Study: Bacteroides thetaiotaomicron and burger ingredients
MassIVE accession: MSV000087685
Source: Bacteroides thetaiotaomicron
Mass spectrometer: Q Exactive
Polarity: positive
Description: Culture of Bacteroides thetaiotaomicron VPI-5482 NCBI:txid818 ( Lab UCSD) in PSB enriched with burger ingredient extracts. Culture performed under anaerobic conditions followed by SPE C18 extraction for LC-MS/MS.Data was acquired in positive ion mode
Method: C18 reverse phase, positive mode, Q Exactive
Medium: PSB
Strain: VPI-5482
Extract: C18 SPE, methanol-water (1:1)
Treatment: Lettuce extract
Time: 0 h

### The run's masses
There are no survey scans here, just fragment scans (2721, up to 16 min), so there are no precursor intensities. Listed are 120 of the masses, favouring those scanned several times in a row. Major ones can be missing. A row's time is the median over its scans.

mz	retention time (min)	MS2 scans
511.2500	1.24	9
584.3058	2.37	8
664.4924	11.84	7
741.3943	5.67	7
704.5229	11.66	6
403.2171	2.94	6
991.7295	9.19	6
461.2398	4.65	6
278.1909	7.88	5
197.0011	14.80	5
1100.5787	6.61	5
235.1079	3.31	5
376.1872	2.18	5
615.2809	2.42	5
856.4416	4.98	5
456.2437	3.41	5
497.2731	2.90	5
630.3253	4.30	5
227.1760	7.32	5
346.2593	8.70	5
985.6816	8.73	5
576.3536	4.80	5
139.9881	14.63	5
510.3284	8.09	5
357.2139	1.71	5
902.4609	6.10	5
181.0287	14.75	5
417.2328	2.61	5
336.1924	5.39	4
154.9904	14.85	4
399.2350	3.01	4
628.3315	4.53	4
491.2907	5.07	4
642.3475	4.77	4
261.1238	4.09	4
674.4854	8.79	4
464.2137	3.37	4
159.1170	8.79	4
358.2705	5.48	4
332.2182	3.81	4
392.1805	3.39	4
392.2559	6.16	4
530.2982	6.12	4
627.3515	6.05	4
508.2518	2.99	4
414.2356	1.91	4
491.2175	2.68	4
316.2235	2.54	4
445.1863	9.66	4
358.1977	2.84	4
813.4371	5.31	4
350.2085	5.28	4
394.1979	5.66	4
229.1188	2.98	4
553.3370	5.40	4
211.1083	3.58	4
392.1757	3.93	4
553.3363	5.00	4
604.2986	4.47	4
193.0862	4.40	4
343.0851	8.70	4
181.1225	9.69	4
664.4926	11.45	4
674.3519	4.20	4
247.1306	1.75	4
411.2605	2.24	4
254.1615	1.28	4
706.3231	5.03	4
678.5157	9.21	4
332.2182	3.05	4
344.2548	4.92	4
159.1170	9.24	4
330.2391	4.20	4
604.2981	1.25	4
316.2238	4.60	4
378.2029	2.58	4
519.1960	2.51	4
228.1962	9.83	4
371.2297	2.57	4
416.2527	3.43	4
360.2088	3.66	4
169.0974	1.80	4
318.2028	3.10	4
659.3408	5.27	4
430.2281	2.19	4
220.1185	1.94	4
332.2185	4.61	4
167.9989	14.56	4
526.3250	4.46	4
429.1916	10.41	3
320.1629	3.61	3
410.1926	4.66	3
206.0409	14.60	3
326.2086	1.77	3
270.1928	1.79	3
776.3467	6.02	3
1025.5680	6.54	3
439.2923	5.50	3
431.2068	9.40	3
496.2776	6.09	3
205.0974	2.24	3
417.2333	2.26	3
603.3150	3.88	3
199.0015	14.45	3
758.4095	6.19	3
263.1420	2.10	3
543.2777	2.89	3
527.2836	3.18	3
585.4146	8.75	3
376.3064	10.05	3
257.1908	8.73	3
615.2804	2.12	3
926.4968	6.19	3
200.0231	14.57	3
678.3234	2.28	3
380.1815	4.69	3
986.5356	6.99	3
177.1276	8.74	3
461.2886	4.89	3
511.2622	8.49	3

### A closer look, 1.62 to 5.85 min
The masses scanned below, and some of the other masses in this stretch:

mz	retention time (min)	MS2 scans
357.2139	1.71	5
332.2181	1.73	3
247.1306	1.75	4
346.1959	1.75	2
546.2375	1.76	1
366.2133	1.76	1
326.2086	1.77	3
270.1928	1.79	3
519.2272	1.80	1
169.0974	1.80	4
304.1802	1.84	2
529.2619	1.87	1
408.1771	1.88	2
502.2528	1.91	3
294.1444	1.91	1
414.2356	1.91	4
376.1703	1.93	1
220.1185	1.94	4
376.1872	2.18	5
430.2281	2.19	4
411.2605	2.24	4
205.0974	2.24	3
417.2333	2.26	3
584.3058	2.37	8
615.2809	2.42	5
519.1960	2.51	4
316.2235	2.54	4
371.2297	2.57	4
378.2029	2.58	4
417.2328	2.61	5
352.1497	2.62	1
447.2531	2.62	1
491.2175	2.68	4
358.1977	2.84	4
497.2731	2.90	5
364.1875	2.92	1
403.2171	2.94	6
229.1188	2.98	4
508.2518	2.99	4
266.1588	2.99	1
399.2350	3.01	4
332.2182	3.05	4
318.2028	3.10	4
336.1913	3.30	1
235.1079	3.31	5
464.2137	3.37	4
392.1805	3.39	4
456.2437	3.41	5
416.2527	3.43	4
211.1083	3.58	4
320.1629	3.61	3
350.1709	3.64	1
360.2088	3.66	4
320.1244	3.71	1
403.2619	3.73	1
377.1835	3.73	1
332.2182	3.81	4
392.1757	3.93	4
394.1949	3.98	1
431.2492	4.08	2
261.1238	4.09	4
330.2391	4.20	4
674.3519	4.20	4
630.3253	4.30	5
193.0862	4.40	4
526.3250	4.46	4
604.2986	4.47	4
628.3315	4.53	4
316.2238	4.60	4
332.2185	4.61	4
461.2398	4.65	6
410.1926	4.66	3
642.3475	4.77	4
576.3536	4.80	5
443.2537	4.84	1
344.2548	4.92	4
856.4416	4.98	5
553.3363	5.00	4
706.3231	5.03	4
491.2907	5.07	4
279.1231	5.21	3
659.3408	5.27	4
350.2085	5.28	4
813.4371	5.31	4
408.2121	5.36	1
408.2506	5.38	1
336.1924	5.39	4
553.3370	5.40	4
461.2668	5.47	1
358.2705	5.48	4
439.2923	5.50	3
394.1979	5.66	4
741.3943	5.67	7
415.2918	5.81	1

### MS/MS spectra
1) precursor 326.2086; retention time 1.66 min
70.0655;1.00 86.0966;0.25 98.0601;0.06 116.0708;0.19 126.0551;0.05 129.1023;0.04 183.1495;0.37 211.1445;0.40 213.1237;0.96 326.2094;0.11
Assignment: [M+H]+ of C16H27N3O4; a weak lead is Ile-Pro-Pro, CCC(C)C(N)C(=O)N1CCCC1C(=O)N1CCCC1C(=O)O or something close to it. Likely class: Polypeptides.
Assigned peaks: 70.0655: C4H8N+; 86.0966: C5H12N+; 98.0601: C5H8NO+; 116.0708: C5H10NO2+; 126.0551: C6H8NO2+; 183.1495: C10H19N2O+; 211.1445: C11H19N2O2+; 213.1237: C10H17N2O3+; 326.2094: precursor

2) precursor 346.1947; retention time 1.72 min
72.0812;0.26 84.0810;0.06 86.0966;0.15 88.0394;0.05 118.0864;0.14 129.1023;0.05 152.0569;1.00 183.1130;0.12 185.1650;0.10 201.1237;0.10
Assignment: Small ions: 118.0864 C5H12NO2+, 88.0394 C3H6NO2+, 86.0966 C5H12N+, 84.0810 C5H10N+, 72.0812 C4H10N+. Formula: undetermined. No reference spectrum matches.

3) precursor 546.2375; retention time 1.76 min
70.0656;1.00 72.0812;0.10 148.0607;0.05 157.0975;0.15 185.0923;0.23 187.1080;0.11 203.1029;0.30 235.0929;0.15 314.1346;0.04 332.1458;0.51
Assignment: Small ions: 157.0975 C7H13N2O2+, 72.0812 C4H10N+, 70.0656 C4H8N+. Formula: undetermined. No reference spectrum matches.

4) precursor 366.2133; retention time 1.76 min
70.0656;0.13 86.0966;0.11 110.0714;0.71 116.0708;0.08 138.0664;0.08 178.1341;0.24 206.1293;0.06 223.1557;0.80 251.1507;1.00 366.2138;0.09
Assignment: C17H28N5O4+; most likely C17H27N5O4 as [M+H]+. No structure assigned. Likely class: Carboxylic acids and derivatives.
Assigned peaks: 70.0656: C4H8N+; 86.0966: C5H12N+; 110.0714: C5H8N3+; 116.0708: C5H10NO2+; 138.0664: C6H8N3O+; 178.1341: C10H16N3+; 206.1293: C11H16N3O+; 223.1557: C11H19N4O+; 251.1507: C12H19N4O2+; 366.2138: precursor
Chance of each structure for C17H27N5O4 [M+H]+: CCC(C)C(NC(=O)C(N)Cc1cnc[nH]1)C(=O)N1CCCC1C(=O)O (17%); CC(C)CC(NC(=O)C(N)Cc1cnc[nH]1)C(=O)N1CCCC1C(=O)O (16%); not listed (67%)

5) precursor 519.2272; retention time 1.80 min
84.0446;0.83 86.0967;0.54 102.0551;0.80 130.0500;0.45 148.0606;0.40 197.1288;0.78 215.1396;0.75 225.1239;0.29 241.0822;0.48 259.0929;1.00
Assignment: Small ions: 148.0606 C5H10NO4+, 130.0500 C5H8NO3+, 102.0551 C4H8NO2+, 86.0967 C5H12N+, 84.0446 C4H6NO+. Formula candidates: C25H35N4O6S+ 0.16. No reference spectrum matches.

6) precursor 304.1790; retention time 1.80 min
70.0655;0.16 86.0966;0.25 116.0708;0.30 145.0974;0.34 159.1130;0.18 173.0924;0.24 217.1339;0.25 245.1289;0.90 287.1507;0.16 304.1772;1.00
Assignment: Ion formula probably C15H22N5O2+.
Assigned peaks: 70.0655: C4H8N+; 86.0966: C5H12N+; 116.0708: C5H10NO2+; 145.0974: C6H13N2O2+; 159.1130: C7H15N2O2+; 217.1339: C13H17N2O+ loss of C2H5N3O; 245.1289: C14H17N2O2+ loss of CH5N3; 287.1507: C15H19N4O2+ loss of NH3; 304.1772: precursor
Chance of each structure for C15H21N5O2 [M+H]+: N=C(N)NCCCC1NC(=O)C(Cc2ccccc2)NC1=O (17%); not listed (83%)

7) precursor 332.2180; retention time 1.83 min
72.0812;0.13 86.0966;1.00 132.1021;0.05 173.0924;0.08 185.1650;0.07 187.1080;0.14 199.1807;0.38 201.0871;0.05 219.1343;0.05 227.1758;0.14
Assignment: C15H30N3O5+; most likely C15H29N3O5 as [M+H]+. No structure assigned. Likely class: Polypeptides.
Assigned peaks: 72.0812: C4H10N+; 86.0966: C5H12N+; 132.1021: C6H14NO2+; 173.0924: C7H13N2O3+; 185.1650: C10H21N2O+; 187.1080: C8H15N2O3+; 199.1807: C11H23N2O+; 201.0871: C8H13N2O4+; 219.1343: C9H19N2O4+; 227.1758: C12H23N2O2+
Chance of each structure for C15H29N3O5 [M+H]+: Ile-Ile-Ser, CCC(C)C(N)C(=O)NC(C(=O)NC(CO)C(=O)O)C(C)CC (9%); Ile-Leu-Ser, CCC(C)C(N)C(=O)NC(CC(C)C)C(=O)NC(CO)C(=O)O (8%); Leu-Ile-Ser, CCC(C)C(NC(=O)C(N)CC(C)C)C(=O)NC(CO)C(=O)O (7%); Leu-Leu-Ser, CC(C)CC(N)C(=O)NC(CC(C)C)C(=O)NC(CO)C(=O)O (5%); not listed (71%)

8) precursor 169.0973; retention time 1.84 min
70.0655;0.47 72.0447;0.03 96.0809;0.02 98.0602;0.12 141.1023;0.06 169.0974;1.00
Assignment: [M+H]+ of C8H12N2O2, probably Cyclo(-Ala-Pro), CC1N=C(O)C2CCCN2C1=O. Likely class: Carboxylic acids and derivatives.
Assigned peaks: 70.0655: C4H8N+ pyrrolinium (proline/pyrrolidine immonium); 72.0447: C3H6NO+ loss of C5H7NO; 98.0602: C5H8NO+ loss of C3H5NO; 141.1023: C7H13N2O+ loss of CO; 169.0974: precursor
Chance of each structure for C8H12N2O2 [M+H]+: Cyclo(-Ala-Pro), CC1N=C(O)C2CCCN2C1=O (71%); not listed (29%)

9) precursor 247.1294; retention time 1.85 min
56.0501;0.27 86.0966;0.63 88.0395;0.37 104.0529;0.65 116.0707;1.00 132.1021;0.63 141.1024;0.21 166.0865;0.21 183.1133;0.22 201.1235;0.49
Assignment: [M+H]+ of C10H18N2O5; a weak lead is Asp-Ile, CCC(C)C(NC(=O)C(N)CC(=O)O)C(=O)O or something close to it. Likely class: Carboxylic acids and derivatives.
Assigned peaks: 56.0501: C3H6N+; 86.0966: C5H12N+; 88.0395: C3H6NO2+; 116.0707: C5H10NO2+; 132.1021: C6H14NO2+; 141.1024: C7H13N2O+; 166.0865: C9H12NO2+; 183.1133: C9H15N2O2+ loss of CH2O2 + H2O; 201.1235: C9H17N2O3+ loss of CH2O2

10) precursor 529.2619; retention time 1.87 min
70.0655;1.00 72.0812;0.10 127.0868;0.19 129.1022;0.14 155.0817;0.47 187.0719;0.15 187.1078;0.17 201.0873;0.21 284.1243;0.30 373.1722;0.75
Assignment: C22H37N6O9+; most likely C22H36N6O9 as [M+H]+. No structure assigned.
Assigned peaks: 70.0655: C4H8N+; 72.0812: C4H10N+; 127.0868: C6H11N2O+; 129.1022: C6H13N2O+; 155.0817: C7H11N2O2+; 187.0719: C7H11N2O4+; 187.1078: C8H15N2O3+; 201.0873: C8H13N2O4+; 284.1243: C12H18N3O5+; 373.1722: C15H25N4O7+

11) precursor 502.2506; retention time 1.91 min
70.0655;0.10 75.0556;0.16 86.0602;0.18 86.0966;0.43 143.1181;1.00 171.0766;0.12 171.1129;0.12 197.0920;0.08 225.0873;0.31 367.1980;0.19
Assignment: Ion formula probably C21H36N5O9+.
Assigned peaks: 70.0655: C4H8N+; 75.0556: C2H7N2O+; 86.0602: C4H8NO+; 86.0966: C5H12N+; 143.1181: C7H15N2O+; 171.0766: C7H11N2O3+; 171.1129: C8H15N2O2+; 197.0920: C9H13N2O3+; 225.0873: C10H13N2O4+

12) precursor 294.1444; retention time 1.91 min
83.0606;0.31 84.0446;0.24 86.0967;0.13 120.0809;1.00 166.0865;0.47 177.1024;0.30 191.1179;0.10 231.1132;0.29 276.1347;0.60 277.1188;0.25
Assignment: [M+H]+ of C14H19N3O4; a weak lead is Gln-Phe, NC(=O)CCC(N)C(=O)NC(Cc1ccccc1)C(=O)O or something close to it. Likely class: Carboxylic acids and derivatives.
Assigned peaks: 83.0606: C4H7N2+; 84.0446: C4H6NO+; 86.0967: C5H12N+; 120.0809: C8H10N+; 166.0865: C9H12NO2+; 177.1024: C10H13N2O+; 191.1179: C11H15N2O+; 231.1132: C13H15N2O2+ loss of CH5NO2; 276.1347: C14H18N3O3+ loss of H2O; 277.1188: C14H17N2O4+ loss of NH3

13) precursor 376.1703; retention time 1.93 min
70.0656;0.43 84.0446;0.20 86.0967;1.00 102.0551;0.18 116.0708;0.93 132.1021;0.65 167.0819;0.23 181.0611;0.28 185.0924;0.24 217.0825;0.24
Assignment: [M+H]+ of C15H25N3O8; a weak lead is Glu-Asp-Ile, CCC(C)C(NC(=O)C(CC(=O)O)NC(=O)C(N)CCC(=O)O)C(=O)O or something close to it. Likely class: Polypeptides.
Assigned peaks: 70.0656: C4H8N+; 84.0446: C4H6NO+; 86.0967: C5H12N+; 102.0551: C4H8NO2+; 116.0708: C5H10NO2+; 132.1021: C6H14NO2+; 167.0819: C8H11N2O2+; 181.0611: C8H9N2O3+; 185.0924: C8H13N2O3+; 217.0825: C8H13N2O5+
Chance of each structure for C15H25N3O8 [M+H]+: Glu-Asp-Ile, CCC(C)C(NC(=O)C(CC(=O)O)NC(=O)C(N)CCC(=O)O)C(=O)O (27%); Glu-Asp-Leu, CC(C)CC(NC(=O)C(CC(=O)O)NC(=O)C(N)CCC(=O)O)C(=O)O (8%); not listed (65%)

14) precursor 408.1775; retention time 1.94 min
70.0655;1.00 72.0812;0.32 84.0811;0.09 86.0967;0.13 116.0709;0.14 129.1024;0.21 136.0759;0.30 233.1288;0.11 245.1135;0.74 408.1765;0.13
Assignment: Likely Tyr-Pro-Glu, NC(Cc1ccc(O)cc1)C(=O)N1CCCC1C(=O)NC(CCC(=O)O)C(=O)O or a close isomer (C19H25N3O7, [M+H]+). Likely class: Polypeptides.
Assigned peaks: 70.0655: C4H8N+; 72.0812: C4H10N+; 84.0811: C5H10N+; 86.0967: C5H12N+; 116.0709: C5H10NO2+; 129.1024: C6H13N2O+; 136.0759: C8H10NO+; 233.1288: C13H17N2O2+; 245.1135: C10H17N2O5+; 408.1765: precursor

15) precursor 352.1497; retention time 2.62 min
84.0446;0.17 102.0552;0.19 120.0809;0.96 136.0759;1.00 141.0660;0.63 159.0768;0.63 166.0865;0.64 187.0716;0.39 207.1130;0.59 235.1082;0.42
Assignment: [M+H]+ of C16H21N3O6; a weak lead is Ala-Asp-Phe, CC(N)C(=O)NC(CC(=O)O)C(=O)NC(Cc1ccccc1)C(=O)O or something close to it.
Assigned peaks: 84.0446: C4H6NO+; 102.0552: C4H8NO2+; 120.0809: C8H10N+; 136.0759: C8H10NO+; 141.0660: C6H9N2O2+; 159.0768: C6H11N2O3+; 166.0865: C9H12NO2+; 187.0716: C7H11N2O4+; 207.1130: C11H15N2O2+; 235.1082: C12H15N2O3+

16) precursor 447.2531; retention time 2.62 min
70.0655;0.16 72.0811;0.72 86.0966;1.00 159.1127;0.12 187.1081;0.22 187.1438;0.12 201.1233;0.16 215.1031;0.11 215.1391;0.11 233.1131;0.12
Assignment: Formula candidates: C21H39N2O6S+ 0.57. Under C21H39N2O6S+: assigned product ions: 233.1131 C9H17N2O5+, 215.1391 C10H19N2O3+, 215.1031 C9H15N2O4+, 201.1233 C9H17N2O3+, 187.1438 C9H19N2O2+, 187.1081 C8H15N2O3+, 159.1127 C7H15N2O2+, 86.0966 C5H12N+, 72.0811 C4H10N+, 70.0655 C4H8N+. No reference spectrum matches.

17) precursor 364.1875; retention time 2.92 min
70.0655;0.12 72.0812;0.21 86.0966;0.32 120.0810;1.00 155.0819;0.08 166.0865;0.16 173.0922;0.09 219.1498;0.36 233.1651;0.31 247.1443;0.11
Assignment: Formula candidates: C18H26N3O5+ 0.60. Top candidate: [M+H]+ of C18H25N3O5. Under C18H26N3O5+: fragment formulas: 247.1443 C14H19N2O2+, 233.1651 C14H21N2O+, 219.1498 C13H19N2O+, 173.0922 C7H13N2O3+, 166.0865 C9H12NO2+, 155.0819 C7H11N2O2+, 120.0810 C8H10N+, 86.0966 C5H12N+, 72.0812 C4H10N+, 70.0655 C4H8N+. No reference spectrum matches.

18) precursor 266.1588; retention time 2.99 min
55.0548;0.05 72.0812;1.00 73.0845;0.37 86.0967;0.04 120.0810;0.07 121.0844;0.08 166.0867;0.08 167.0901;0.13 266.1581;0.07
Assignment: [M+H]+ of C14H20N2O3; a weak lead is Valylphenylalanine, CC(C)C(N)C(=O)NC(Cc1ccccc1)C(=O)O or something close to it. What was isolated is the M+1 isotope of that ion.

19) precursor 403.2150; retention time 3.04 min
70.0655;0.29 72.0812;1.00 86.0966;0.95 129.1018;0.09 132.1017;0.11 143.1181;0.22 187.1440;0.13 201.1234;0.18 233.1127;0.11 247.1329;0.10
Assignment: Small ions: 143.1181 C7H15N2O+, 132.1017 C6H14NO2+, 86.0966 C5H12N+, 72.0812 C4H10N+, 70.0655 C4H8N+. Formula: undetermined. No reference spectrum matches.

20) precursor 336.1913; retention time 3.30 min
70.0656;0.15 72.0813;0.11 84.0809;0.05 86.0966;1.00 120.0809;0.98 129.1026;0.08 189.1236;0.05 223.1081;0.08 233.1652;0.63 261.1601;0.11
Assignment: [M+H]+ of C17H25N3O4; a weak lead is Leu-Phe-Gly, CC(C)CC(N)C(=O)NC(Cc1ccccc1)C(=O)NCC(=O)O or something close to it. Likely class: Polypeptides.
Assigned peaks: 70.0656: C4H8N+; 72.0813: C4H10N+; 84.0809: C5H10N+; 86.0966: C5H12N+; 120.0809: C8H10N+; 129.1026: C6H13N2O+; 189.1236: C8H17N2O3+; 223.1081: C11H15N2O3+; 233.1652: C14H21N2O+; 261.1601: C15H21N2O2+ loss of C2H5NO2
Chance of each structure for C17H25N3O4 [M+H]+: Leu-Phe-Gly, CC(C)CC(N)C(=O)NC(Cc1ccccc1)C(=O)NCC(=O)O (21%); Ile-Phe-Gly, CCC(C)C(N)C(=O)NC(Cc1ccccc1)C(=O)NCC(=O)O (7%); not listed (72%)

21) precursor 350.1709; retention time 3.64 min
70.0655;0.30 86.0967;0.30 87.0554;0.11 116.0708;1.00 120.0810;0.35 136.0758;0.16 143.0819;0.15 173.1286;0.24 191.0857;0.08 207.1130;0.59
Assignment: Likely Ser-Phe-Pro, NC(CO)C(=O)NC(Cc1ccccc1)C(=O)N1CCCC1C(=O)O or a close isomer (C17H23N3O5, [M+H]+). Likely class: Carboxylic acids and derivatives.
Assigned peaks: 70.0655: C4H8N+; 86.0967: C5H12N+; 87.0554: C3H7N2O+; 116.0708: C5H10NO2+; 120.0810: C8H10N+; 136.0758: C8H10NO+; 143.0819: C6H11N2O2+; 173.1286: C8H17N2O2+; 191.0857: C15H11+; 207.1130: C11H15N2O2+

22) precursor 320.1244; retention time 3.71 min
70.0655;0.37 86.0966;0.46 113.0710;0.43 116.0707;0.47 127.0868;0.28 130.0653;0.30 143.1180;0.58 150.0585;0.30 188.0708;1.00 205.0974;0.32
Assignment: Likely aspartyltryptophan, NC(CC(=O)O)C(=O)NC(Cc1c[nH]c2ccccc12)C(=O)O or a close isomer (C15H17N3O5, [M+H]+). Likely class: Carboxylic acids and derivatives.
Assigned peaks: 70.0655: C4H8N+; 86.0966: C5H12N+; 113.0710: C5H9N2O+; 116.0707: C5H10NO2+; 127.0868: C6H11N2O+; 130.0653: C9H8N+; 188.0708: C11H10NO2+; 205.0974: C11H13N2O2+

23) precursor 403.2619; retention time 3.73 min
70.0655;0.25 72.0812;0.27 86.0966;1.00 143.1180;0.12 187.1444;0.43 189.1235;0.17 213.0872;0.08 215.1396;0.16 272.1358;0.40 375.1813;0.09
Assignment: Small ions: 143.1180 C7H15N2O+, 86.0966 C5H12N+, 72.0812 C4H10N+, 70.0655 C4H8N+. Formula: undetermined. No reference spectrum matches.

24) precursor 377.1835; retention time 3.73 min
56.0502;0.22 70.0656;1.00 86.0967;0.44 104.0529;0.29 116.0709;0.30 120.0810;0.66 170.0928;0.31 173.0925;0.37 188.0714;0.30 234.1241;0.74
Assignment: Small ions: 173.0925 C7H13N2O3+, 170.0928 C7H12N3O2+, 120.0810 C8H10N+, 116.0709 C5H10NO2+, 86.0967 C5H12N+, 70.0656 C4H8N+, 56.0502 C3H6N+. Formula: undetermined. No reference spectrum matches.

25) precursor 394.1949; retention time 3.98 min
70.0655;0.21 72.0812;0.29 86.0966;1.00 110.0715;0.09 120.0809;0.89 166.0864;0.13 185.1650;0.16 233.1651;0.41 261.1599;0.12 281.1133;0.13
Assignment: Ion formula probably C17H29N3NaO6+. Another ion of the same compound would help confirm this.
Assigned peaks: 70.0655: C4H8N+; 72.0812: C4H10N+; 86.0966: C5H12N+; 110.0715: C5H8N3+; 120.0809: C8H10N+; 166.0864: C9H12NO2+; 185.1650: C10H21N2O+; 233.1651: C14H21N2O+; 261.1599: C15H21N2O2+; 281.1133: C13H17N2O5+

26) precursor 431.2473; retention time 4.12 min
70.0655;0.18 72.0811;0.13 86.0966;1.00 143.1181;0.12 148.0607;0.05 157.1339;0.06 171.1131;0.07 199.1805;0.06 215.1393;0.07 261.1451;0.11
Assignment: Small ions: 171.1131 C8H15N2O2+, 157.1339 C8H17N2O+, 148.0607 C5H10NO4+, 143.1181 C7H15N2O+, 86.0966 C5H12N+, 72.0811 C4H10N+, 70.0655 C4H8N+. Formula: undetermined. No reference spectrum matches.

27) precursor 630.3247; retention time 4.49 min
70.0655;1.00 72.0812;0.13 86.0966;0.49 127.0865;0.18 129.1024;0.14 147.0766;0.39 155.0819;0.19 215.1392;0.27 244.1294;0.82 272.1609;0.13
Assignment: Composition C30H44N7O8+; not identified further. Likely class: Polypeptides. This scan alone may not settle the call.
Assigned peaks: 70.0655: C4H8N+; 72.0812: C4H10N+; 86.0966: C5H12N+; 127.0865: C6H11N2O+; 129.1024: C6H13N2O+; 147.0766: C5H11N2O3+; 155.0819: C7H11N2O2+; 215.1392: C10H19N2O3+; 244.1294: C10H18N3O4+; 272.1609: C12H22N3O4+

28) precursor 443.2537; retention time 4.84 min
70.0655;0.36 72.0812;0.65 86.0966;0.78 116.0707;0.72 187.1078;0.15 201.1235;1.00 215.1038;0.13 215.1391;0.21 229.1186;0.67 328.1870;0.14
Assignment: Small ions: 116.0707 C5H10NO2+, 86.0966 C5H12N+, 72.0812 C4H10N+, 70.0655 C4H8N+. Formula: undetermined. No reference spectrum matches.

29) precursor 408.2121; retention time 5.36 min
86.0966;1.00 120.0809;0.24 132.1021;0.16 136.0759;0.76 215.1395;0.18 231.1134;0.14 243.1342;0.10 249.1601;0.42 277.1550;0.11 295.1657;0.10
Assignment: C20H30N3O6+; most likely C20H29N3O6 as [M+H]+. No structure assigned. Likely class: Polypeptides.
Assigned peaks: 86.0966: C5H12N+; 120.0809: C8H10N+; 132.1021: C6H14NO2+; 136.0759: C8H10NO+; 215.1395: C10H19N2O3+; 231.1134: C13H15N2O2+; 243.1342: C11H19N2O4+; 249.1601: C14H21N2O2+; 277.1550: C15H21N2O3+; 295.1657: C15H23N2O4+
Chance of each structure for C20H29N3O6 [M+H]+: Glu-Leu-Phe, CC(C)CC(NC(=O)C(N)CCC(=O)O)C(=O)NC(Cc1ccccc1)C(=O)O (8%); Glu-Ile-Phe, CCC(C)C(NC(=O)C(N)CCC(=O)O)C(=O)NC(Cc1ccccc1)C(=O)O (3%); not listed (89%)

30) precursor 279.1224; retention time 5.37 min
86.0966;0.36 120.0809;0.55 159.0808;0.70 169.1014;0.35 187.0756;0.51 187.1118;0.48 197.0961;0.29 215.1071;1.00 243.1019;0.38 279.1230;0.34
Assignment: Mass differences fit 2 H2O to 243.1019, CH2O2 + H2O to 215.1071. Small ions: 169.1014 C13H13+, 120.0809 C8H10N+, 86.0966 C5H12N+. Formula: undetermined. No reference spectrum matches.

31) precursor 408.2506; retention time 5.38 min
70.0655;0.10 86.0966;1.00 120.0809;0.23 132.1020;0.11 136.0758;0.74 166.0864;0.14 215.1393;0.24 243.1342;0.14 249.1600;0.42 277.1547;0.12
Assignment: [M+H]+ of C21H33N3O5; a weak lead is Tyr-Leu-Ile, CCC(C)C(NC(=O)C(CC(C)C)NC(=O)C(N)Cc1ccc(O)cc1)C(=O)O or something close to it.
Assigned peaks: 70.0655: C4H8N+; 86.0966: C5H12N+; 120.0809: C8H10N+; 132.1020: C6H14NO2+; 136.0758: C8H10NO+; 166.0864: C9H12NO2+; 215.1393: C10H19N2O3+; 243.1342: C11H19N2O4+; 249.1600: C14H21N2O2+; 277.1547: C15H21N2O3+

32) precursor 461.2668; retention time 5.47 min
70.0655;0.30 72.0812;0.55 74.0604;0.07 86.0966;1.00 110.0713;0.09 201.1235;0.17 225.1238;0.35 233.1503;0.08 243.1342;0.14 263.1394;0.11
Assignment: Small ions: 110.0713 C5H8N3+, 86.0966 C5H12N+, 74.0604 C3H8NO+, 72.0812 C4H10N+, 70.0655 C4H8N+. Formula: undetermined. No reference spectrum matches.

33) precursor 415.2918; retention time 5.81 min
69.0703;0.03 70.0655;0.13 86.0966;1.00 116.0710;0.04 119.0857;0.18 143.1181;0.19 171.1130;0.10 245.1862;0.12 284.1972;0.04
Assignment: [M+H]+ of C20H38N4O5; a weak lead is CC(C)CC(NC(=O)C(CC(C)C)NC(=O)C(NC(=O)C(C)N)C(C)C)C(=O)O or something close to it. Likely class: Polypeptides.
Assigned peaks: 70.0655: C4H8N+; 86.0966: C5H12N+; 119.0857: C9H11+; 143.1181: C7H15N2O+; 171.1130: C8H15N2O2+; 245.1862: C12H25N2O3+; 284.1972: C14H26N3O3+

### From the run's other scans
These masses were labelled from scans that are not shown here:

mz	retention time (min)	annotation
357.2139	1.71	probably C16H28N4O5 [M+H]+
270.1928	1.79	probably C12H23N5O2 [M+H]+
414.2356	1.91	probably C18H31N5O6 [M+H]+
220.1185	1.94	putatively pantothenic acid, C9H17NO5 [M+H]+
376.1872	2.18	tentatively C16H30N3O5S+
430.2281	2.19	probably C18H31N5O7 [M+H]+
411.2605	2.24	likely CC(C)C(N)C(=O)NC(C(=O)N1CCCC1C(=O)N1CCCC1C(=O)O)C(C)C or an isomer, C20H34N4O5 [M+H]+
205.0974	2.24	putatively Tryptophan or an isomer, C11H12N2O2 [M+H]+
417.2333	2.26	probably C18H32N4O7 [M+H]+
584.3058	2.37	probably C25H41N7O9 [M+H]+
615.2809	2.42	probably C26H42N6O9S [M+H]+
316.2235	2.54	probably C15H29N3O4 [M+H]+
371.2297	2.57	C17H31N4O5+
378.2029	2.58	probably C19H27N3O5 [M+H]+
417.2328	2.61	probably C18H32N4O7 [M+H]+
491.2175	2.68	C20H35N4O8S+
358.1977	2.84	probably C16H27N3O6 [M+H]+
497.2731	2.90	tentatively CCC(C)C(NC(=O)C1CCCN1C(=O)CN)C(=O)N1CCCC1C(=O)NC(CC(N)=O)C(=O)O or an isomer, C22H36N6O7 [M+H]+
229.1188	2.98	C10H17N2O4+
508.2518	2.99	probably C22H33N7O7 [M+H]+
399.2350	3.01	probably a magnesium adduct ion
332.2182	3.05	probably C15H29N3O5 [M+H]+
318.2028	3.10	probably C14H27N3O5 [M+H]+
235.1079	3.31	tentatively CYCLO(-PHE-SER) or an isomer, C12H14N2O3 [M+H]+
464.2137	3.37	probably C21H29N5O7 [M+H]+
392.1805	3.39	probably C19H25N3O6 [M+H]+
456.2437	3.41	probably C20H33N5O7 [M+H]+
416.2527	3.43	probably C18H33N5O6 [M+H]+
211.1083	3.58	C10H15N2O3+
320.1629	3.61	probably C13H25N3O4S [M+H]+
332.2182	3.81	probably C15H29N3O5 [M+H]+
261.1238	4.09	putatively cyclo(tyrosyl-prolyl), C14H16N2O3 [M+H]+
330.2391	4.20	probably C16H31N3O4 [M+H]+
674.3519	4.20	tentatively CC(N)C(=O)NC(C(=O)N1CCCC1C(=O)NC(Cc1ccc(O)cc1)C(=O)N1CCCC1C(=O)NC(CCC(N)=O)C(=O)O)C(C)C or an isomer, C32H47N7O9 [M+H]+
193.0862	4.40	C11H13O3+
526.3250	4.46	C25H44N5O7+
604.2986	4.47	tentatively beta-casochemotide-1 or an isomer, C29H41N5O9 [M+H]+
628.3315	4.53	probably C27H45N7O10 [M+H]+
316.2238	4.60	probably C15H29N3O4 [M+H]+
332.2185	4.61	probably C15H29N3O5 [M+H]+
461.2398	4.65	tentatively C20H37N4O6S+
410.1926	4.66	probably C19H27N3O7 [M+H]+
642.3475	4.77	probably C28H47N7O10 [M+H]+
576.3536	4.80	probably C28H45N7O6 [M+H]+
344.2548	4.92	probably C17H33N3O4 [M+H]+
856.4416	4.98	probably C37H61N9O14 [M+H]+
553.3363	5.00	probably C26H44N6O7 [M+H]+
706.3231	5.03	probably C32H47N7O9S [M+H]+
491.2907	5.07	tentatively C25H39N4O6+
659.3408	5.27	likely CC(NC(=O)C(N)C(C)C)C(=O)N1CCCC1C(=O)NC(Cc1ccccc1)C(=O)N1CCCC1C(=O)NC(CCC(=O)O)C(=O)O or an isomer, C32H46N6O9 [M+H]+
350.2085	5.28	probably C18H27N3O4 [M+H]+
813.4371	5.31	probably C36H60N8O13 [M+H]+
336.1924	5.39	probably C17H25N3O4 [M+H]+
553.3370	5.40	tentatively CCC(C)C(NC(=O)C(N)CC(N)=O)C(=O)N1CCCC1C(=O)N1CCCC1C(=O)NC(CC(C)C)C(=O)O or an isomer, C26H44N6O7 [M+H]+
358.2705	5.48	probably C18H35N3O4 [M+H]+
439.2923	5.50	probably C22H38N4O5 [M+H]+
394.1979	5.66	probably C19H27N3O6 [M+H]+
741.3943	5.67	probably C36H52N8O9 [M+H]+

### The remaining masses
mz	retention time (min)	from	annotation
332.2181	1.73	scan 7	probably C15H29N3O5 [M+H]+
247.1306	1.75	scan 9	tentatively Asp-Ile or an isomer, C10H18N2O5 [M+H]+
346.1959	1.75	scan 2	unknown
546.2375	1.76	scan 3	unknown
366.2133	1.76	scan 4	probably C17H27N5O4 [M+H]+
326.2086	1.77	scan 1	tentatively Ile-Pro-Pro or an isomer, C16H27N3O4 [M+H]+
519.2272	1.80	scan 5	unknown
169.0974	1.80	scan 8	likely Cyclo(-Ala-Pro), C8H12N2O2 [M+H]+
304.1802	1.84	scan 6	tentatively C15H22N5O2+
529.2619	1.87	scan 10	probably C22H36N6O9 [M+H]+
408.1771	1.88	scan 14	likely Tyr-Pro-Glu or an isomer, C19H25N3O7 [M+H]+
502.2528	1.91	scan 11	tentatively C21H36N5O9+
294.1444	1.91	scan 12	tentatively Gln-Phe or an isomer, C14H19N3O4 [M+H]+
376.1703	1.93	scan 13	tentatively Glu-Asp-Ile or an isomer, C15H25N3O8 [M+H]+
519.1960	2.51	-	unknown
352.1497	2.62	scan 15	tentatively Ala-Asp-Phe or an isomer, C16H21N3O6 [M+H]+
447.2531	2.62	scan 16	unknown
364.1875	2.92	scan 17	unknown
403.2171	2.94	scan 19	unknown
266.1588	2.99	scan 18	perhaps an isotope peak of C14H21N2O3+
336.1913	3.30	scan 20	tentatively Leu-Phe-Gly or an isomer, C17H25N3O4 [M+H]+
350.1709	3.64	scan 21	likely Ser-Phe-Pro or an isomer, C17H23N3O5 [M+H]+
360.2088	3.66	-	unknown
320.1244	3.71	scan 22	likely aspartyltryptophan or an isomer, C15H17N3O5 [M+H]+
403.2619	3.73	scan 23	unknown
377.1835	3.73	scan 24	unknown
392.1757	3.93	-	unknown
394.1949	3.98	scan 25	tentatively C17H29N3NaO6+
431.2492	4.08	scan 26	unknown
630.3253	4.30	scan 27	probably C30H44N7O8+
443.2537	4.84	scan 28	unknown
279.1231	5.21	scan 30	unknown
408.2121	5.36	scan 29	probably C20H29N3O6 [M+H]+
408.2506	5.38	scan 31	tentatively Tyr-Leu-Ile or an isomer, C21H33N3O5 [M+H]+
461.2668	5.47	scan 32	unknown
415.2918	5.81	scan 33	tentatively CC(C)CC(NC(=O)C(CC(C)C)NC(=O)C(NC(=O)C(C)N)C(C)C)C(=O)O or an isomer, C20H38N4O5 [M+H]+